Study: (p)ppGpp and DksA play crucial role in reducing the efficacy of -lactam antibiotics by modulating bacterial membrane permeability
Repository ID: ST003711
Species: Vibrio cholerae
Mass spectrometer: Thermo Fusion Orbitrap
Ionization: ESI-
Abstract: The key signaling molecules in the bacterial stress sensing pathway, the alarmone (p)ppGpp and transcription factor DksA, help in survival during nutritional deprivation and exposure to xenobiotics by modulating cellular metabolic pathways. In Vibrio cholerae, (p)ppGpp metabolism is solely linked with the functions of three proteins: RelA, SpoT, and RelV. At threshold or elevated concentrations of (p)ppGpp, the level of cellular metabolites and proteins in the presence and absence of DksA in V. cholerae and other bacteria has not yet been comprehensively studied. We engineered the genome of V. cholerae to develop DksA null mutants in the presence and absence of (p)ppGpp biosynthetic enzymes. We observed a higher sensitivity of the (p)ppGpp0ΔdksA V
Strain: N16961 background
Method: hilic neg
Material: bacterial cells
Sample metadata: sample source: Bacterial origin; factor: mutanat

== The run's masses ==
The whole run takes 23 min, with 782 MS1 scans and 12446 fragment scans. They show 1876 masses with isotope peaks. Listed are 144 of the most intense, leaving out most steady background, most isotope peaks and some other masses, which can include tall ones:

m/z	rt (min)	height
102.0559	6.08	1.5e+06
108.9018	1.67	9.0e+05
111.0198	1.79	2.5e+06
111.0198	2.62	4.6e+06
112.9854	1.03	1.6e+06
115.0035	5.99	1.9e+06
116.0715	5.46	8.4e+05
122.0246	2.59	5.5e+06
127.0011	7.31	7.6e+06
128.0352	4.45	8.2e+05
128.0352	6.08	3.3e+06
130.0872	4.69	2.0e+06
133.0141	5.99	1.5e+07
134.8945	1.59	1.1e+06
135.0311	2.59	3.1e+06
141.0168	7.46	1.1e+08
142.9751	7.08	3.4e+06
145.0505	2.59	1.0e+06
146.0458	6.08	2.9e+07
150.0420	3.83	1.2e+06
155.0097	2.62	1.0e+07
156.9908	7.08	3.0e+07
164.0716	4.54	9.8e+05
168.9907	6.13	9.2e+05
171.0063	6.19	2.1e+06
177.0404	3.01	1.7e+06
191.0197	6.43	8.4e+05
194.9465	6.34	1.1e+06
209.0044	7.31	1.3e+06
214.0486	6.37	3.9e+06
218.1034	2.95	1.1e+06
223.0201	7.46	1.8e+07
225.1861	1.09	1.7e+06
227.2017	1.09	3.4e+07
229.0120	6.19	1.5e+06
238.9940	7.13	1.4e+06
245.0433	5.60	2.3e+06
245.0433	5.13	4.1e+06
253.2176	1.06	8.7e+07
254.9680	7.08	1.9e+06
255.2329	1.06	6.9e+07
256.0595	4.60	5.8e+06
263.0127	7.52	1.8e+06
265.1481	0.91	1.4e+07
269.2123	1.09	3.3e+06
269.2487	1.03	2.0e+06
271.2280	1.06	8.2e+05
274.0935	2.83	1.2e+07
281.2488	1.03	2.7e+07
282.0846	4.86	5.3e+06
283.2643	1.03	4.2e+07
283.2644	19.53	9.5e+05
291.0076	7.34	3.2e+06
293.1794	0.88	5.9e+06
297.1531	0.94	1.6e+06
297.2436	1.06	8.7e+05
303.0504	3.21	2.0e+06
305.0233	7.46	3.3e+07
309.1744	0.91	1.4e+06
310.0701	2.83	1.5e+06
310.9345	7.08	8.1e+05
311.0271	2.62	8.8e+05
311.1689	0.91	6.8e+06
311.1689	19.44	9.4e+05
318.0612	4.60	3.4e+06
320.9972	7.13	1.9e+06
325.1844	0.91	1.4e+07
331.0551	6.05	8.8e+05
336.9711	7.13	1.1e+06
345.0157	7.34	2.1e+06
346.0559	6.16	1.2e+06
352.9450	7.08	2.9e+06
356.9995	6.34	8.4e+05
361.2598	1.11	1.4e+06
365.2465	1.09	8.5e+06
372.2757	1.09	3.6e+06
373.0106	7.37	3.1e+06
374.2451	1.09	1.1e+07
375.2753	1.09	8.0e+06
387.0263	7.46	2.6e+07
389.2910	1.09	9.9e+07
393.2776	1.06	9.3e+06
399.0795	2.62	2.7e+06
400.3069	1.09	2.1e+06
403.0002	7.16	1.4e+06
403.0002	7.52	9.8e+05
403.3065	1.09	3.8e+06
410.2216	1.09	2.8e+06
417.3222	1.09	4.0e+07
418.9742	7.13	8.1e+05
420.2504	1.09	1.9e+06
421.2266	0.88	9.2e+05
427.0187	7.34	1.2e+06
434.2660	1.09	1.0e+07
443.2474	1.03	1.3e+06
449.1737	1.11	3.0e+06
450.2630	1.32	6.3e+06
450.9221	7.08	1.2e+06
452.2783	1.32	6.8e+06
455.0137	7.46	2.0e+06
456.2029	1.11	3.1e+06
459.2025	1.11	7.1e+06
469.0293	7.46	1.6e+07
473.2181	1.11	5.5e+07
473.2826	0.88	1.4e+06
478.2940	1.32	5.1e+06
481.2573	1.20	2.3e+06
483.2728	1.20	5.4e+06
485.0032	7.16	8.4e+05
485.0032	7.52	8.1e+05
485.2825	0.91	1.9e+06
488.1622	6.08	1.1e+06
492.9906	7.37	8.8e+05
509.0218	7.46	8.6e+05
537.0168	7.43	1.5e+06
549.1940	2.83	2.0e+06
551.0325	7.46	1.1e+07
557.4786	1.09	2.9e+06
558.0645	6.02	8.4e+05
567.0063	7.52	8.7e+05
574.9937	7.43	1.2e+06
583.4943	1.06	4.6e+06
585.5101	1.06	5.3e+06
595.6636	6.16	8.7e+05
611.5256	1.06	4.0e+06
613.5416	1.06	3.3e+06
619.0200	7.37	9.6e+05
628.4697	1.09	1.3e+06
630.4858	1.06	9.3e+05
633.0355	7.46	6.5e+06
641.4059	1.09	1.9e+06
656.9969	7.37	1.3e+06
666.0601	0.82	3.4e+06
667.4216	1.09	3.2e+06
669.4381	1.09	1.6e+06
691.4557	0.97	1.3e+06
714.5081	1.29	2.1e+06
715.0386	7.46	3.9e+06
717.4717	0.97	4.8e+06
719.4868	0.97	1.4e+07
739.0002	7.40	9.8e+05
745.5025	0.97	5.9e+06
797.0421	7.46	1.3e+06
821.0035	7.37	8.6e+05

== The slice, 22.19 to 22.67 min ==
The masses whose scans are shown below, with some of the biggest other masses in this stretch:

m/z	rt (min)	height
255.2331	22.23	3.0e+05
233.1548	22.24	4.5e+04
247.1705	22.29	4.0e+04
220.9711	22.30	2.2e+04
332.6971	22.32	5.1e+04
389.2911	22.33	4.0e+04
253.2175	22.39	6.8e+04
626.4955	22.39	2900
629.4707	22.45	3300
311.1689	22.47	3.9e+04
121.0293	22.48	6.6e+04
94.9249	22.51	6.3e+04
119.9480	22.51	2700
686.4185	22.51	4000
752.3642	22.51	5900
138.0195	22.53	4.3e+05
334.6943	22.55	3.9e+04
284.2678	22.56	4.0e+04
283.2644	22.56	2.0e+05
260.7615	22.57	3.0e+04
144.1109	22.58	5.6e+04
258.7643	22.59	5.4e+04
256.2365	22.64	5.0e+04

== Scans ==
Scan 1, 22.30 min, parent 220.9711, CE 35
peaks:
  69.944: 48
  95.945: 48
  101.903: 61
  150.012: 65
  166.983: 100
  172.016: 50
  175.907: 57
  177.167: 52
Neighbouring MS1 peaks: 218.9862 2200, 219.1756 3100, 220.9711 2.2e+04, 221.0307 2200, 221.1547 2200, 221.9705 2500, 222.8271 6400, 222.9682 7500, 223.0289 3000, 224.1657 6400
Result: Reads as inorganic or metal-containing ion.

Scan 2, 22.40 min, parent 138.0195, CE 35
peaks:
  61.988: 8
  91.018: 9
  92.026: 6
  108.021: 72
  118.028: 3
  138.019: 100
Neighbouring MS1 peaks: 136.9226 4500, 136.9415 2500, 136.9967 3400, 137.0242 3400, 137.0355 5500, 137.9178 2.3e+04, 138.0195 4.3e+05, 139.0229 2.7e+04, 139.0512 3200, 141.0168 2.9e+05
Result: Composition C6H4NO3-; not identified further.

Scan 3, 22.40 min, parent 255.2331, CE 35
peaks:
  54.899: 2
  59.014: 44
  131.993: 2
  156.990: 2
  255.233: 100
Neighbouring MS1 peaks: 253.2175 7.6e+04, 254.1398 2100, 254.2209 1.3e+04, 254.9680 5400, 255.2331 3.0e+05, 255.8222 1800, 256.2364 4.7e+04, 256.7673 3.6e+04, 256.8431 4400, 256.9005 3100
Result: C16H31O2-; most likely C16H32O2 as [M-H]-. No structure assigned.
Structure candidates for C16H32O2 [M-H]-, most likely first:
- tetradecan-2-yl acetate, CCCCCCCCCCCCC(C)OC(C)=O, p=9%
- tetradecan-6-yl acetate, CCCCCCCCC(CCCCC)OC(C)=O, p=7%
- tetradecan-7-yl acetate, CCCCCCCC(CCCCCC)OC(C)=O, p=6%
- other, p=78%
Peaks:
- 255.233 = C16H31O2- (precursor)
- 59.014 = C2H3O2- (C14H28 lost)

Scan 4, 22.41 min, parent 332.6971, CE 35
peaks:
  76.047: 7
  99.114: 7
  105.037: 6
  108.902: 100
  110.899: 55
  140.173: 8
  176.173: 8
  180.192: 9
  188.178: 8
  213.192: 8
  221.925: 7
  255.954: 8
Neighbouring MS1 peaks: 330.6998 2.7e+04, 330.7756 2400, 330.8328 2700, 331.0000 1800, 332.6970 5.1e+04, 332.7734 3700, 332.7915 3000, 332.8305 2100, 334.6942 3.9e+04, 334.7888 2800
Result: Reads as inorganic or metal-containing ion. A better scan would help confirm this.

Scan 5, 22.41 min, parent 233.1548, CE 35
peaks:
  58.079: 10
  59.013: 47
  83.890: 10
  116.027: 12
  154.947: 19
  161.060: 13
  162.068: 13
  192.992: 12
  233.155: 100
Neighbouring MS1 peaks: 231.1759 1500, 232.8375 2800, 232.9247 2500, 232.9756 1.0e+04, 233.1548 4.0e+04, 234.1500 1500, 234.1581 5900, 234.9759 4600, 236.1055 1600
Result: C15H21O2-; most likely C15H22O2 as [M-H]-. No structure assigned.
Peaks:
- 233.155 = C15H21O2- (precursor)
- 162.068 = C10H10O2-•
- 161.060 = C10H9O2- (C5H12 lost)
- 59.013 = C2H3O2- (C13H18 lost)

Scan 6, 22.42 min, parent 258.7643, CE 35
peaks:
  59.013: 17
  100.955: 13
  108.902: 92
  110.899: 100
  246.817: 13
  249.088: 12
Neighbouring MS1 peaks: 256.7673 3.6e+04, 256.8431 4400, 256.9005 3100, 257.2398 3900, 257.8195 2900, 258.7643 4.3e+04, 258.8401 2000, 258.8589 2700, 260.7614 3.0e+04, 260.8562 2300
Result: Reads as inorganic or metal-containing ion. A better scan would help confirm this.

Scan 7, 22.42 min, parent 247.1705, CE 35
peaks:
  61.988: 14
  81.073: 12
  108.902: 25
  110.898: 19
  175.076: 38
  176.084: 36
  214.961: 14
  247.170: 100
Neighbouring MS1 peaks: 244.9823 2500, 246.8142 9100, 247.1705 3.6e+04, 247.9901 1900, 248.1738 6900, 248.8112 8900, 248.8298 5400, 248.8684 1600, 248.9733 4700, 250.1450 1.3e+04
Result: Best ion formula, uncertain: C16H23O2-.

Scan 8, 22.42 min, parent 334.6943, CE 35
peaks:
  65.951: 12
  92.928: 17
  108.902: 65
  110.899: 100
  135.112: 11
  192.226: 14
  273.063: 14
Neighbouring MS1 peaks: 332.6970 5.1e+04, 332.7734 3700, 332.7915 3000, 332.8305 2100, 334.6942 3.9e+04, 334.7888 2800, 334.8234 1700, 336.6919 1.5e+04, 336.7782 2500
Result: Reads as inorganic or metal-containing ion.

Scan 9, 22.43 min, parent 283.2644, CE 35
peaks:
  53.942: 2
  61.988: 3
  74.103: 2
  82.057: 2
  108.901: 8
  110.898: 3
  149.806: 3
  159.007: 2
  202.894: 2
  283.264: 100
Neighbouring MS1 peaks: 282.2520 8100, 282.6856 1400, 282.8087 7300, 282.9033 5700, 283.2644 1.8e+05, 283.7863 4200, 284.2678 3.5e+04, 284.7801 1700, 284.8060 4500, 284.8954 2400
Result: Best ion formula, uncertain: C18H35O2-.

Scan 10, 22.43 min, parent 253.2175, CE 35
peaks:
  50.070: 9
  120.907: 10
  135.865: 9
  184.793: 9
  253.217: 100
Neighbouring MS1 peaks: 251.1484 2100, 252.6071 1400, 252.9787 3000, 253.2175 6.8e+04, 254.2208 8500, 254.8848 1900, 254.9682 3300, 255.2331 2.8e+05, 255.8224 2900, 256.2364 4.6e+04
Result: Best ion formula, uncertain: C16H29O2-.

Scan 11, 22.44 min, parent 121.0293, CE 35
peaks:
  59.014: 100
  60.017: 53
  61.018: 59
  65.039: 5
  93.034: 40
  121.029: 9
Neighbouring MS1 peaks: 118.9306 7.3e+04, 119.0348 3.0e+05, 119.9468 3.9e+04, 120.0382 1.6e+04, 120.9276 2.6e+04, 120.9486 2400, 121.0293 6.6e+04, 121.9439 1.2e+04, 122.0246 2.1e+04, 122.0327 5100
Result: C7H5O2-; most likely C7H6O2 as [M-H]-. No structure assigned.

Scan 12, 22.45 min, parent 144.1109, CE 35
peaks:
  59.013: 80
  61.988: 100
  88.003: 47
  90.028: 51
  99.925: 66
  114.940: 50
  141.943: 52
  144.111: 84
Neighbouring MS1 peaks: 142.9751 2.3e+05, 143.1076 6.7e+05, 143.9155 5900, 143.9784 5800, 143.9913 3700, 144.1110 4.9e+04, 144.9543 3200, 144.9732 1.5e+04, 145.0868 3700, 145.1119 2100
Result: Best ion formula, uncertain: C8H15O2-. The selected precursor is its M+1 isotope peak.

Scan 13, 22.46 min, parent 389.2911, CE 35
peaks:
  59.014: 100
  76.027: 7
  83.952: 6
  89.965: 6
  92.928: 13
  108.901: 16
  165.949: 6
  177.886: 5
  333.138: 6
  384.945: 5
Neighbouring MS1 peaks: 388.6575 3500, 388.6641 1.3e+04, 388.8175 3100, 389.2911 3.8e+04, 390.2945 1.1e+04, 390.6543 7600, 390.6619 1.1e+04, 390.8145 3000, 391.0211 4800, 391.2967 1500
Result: Best ion formula, uncertain: C21H41O6-. A better scan would help confirm this.
Peaks:
- 59.014 = C2H3O2-

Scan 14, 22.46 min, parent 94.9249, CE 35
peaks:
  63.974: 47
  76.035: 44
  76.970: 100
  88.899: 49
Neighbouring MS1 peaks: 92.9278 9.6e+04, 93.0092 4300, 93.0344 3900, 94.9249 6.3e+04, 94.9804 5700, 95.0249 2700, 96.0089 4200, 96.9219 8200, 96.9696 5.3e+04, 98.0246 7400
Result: Reads as inorganic or metal-containing ion.

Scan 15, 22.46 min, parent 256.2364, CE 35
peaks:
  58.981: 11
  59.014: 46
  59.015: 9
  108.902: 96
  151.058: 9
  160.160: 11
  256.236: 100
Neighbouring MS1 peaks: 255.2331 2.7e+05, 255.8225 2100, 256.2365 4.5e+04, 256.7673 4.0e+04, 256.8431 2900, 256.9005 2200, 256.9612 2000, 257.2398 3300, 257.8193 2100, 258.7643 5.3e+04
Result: Composition C16H31O2-; not identified further. The selected precursor is its M+1 isotope peak. The spectrum may be mixed.

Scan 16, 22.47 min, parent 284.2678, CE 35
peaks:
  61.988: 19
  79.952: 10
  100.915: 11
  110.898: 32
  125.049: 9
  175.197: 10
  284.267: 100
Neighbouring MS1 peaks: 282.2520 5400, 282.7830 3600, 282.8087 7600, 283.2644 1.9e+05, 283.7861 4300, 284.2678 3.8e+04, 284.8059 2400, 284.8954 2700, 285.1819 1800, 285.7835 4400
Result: Best ion formula, uncertain: C18H35O2-. The selected precursor is its M+1 isotope peak.

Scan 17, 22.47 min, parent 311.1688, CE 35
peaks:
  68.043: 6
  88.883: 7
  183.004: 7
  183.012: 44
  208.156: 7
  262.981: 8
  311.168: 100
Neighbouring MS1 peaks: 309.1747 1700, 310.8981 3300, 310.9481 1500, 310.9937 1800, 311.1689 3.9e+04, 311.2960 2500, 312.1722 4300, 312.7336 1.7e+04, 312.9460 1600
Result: [M-H]- of C17H28O3S; a weak lead is C11-LAS, CCCCCCC(CCCC)c1ccc(S(=O)(=O)O)cc1 or something close to it.
Structure candidates for C17H28O3S [M-H]-, most likely first:
- C11-LAS, CCCCCCC(CCCC)c1ccc(S(=O)(=O)O)cc1, p=23%
- 4-undecan-3-ylbenzenesulfonic acid, CCCCCCCCC(CC)c1ccc(S(=O)(=O)O)cc1, p=13%
- 4-undecylbenzenesulfonic acid, CCCCCCCCCCCc1ccc(S(=O)(=O)O)cc1, p=6%
- other, p=58%
Peaks:
- 311.168 = C17H27O3S- (precursor)
- 183.012 = C8H7O3S- (C9H20 lost)

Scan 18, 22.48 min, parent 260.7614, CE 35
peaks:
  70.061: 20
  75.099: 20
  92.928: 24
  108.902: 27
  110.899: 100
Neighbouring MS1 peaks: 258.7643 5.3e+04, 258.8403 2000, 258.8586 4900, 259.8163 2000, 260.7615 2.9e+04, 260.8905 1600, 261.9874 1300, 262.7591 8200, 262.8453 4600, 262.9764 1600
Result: Reads as inorganic or metal-containing ion.

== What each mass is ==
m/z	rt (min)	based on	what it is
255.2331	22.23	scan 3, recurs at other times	probably C16H32O2 [M-H]- (perhaps background, or a peak's tail)
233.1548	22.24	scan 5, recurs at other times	probably C15H22O2 [M-H]- (perhaps background, or a peak's tail)
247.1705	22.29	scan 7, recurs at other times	tentatively C16H23O2- (perhaps background, or a peak's tail)
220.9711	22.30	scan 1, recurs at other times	probably an inorganic or metal-containing ion (perhaps background, or a peak's tail)
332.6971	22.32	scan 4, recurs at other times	probably an inorganic or metal-containing ion (perhaps background, or a peak's tail)
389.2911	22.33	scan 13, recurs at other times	tentatively C21H41O6- (perhaps background, or a peak's tail)
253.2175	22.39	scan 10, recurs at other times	tentatively C16H29O2- (perhaps background, or a peak's tail)
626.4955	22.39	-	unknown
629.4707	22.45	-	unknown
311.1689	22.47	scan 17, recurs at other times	tentatively C11-LAS or an isomer, C17H28O3S [M-H]-, usually a lab contaminant (perhaps background, or a peak's tail)
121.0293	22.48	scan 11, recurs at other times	probably C7H6O2 [M-H]- (perhaps background, or a peak's tail)
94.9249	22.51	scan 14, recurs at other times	probably an inorganic or metal-containing ion (perhaps background, or a peak's tail)
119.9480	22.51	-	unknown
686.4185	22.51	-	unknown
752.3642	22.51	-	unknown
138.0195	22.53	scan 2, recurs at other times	probably C6H4NO3- (perhaps background, or a peak's tail)
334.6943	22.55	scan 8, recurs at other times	probably an inorganic or metal-containing ion (perhaps background, or a peak's tail)
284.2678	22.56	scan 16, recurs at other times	perhaps an isotope peak of C18H35O2- (perhaps background, or a peak's tail)
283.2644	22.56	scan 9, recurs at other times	tentatively C18H35O2- (perhaps background, or a peak's tail)
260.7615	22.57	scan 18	probably an inorganic or metal-containing ion
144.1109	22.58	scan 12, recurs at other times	perhaps an isotope peak of C8H15O2- (perhaps background, or a peak's tail)
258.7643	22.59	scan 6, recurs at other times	probably an inorganic or metal-containing ion (perhaps background, or a peak's tail)
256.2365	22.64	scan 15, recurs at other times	perhaps an isotope peak of C16H31O2- (perhaps background, or a peak's tail)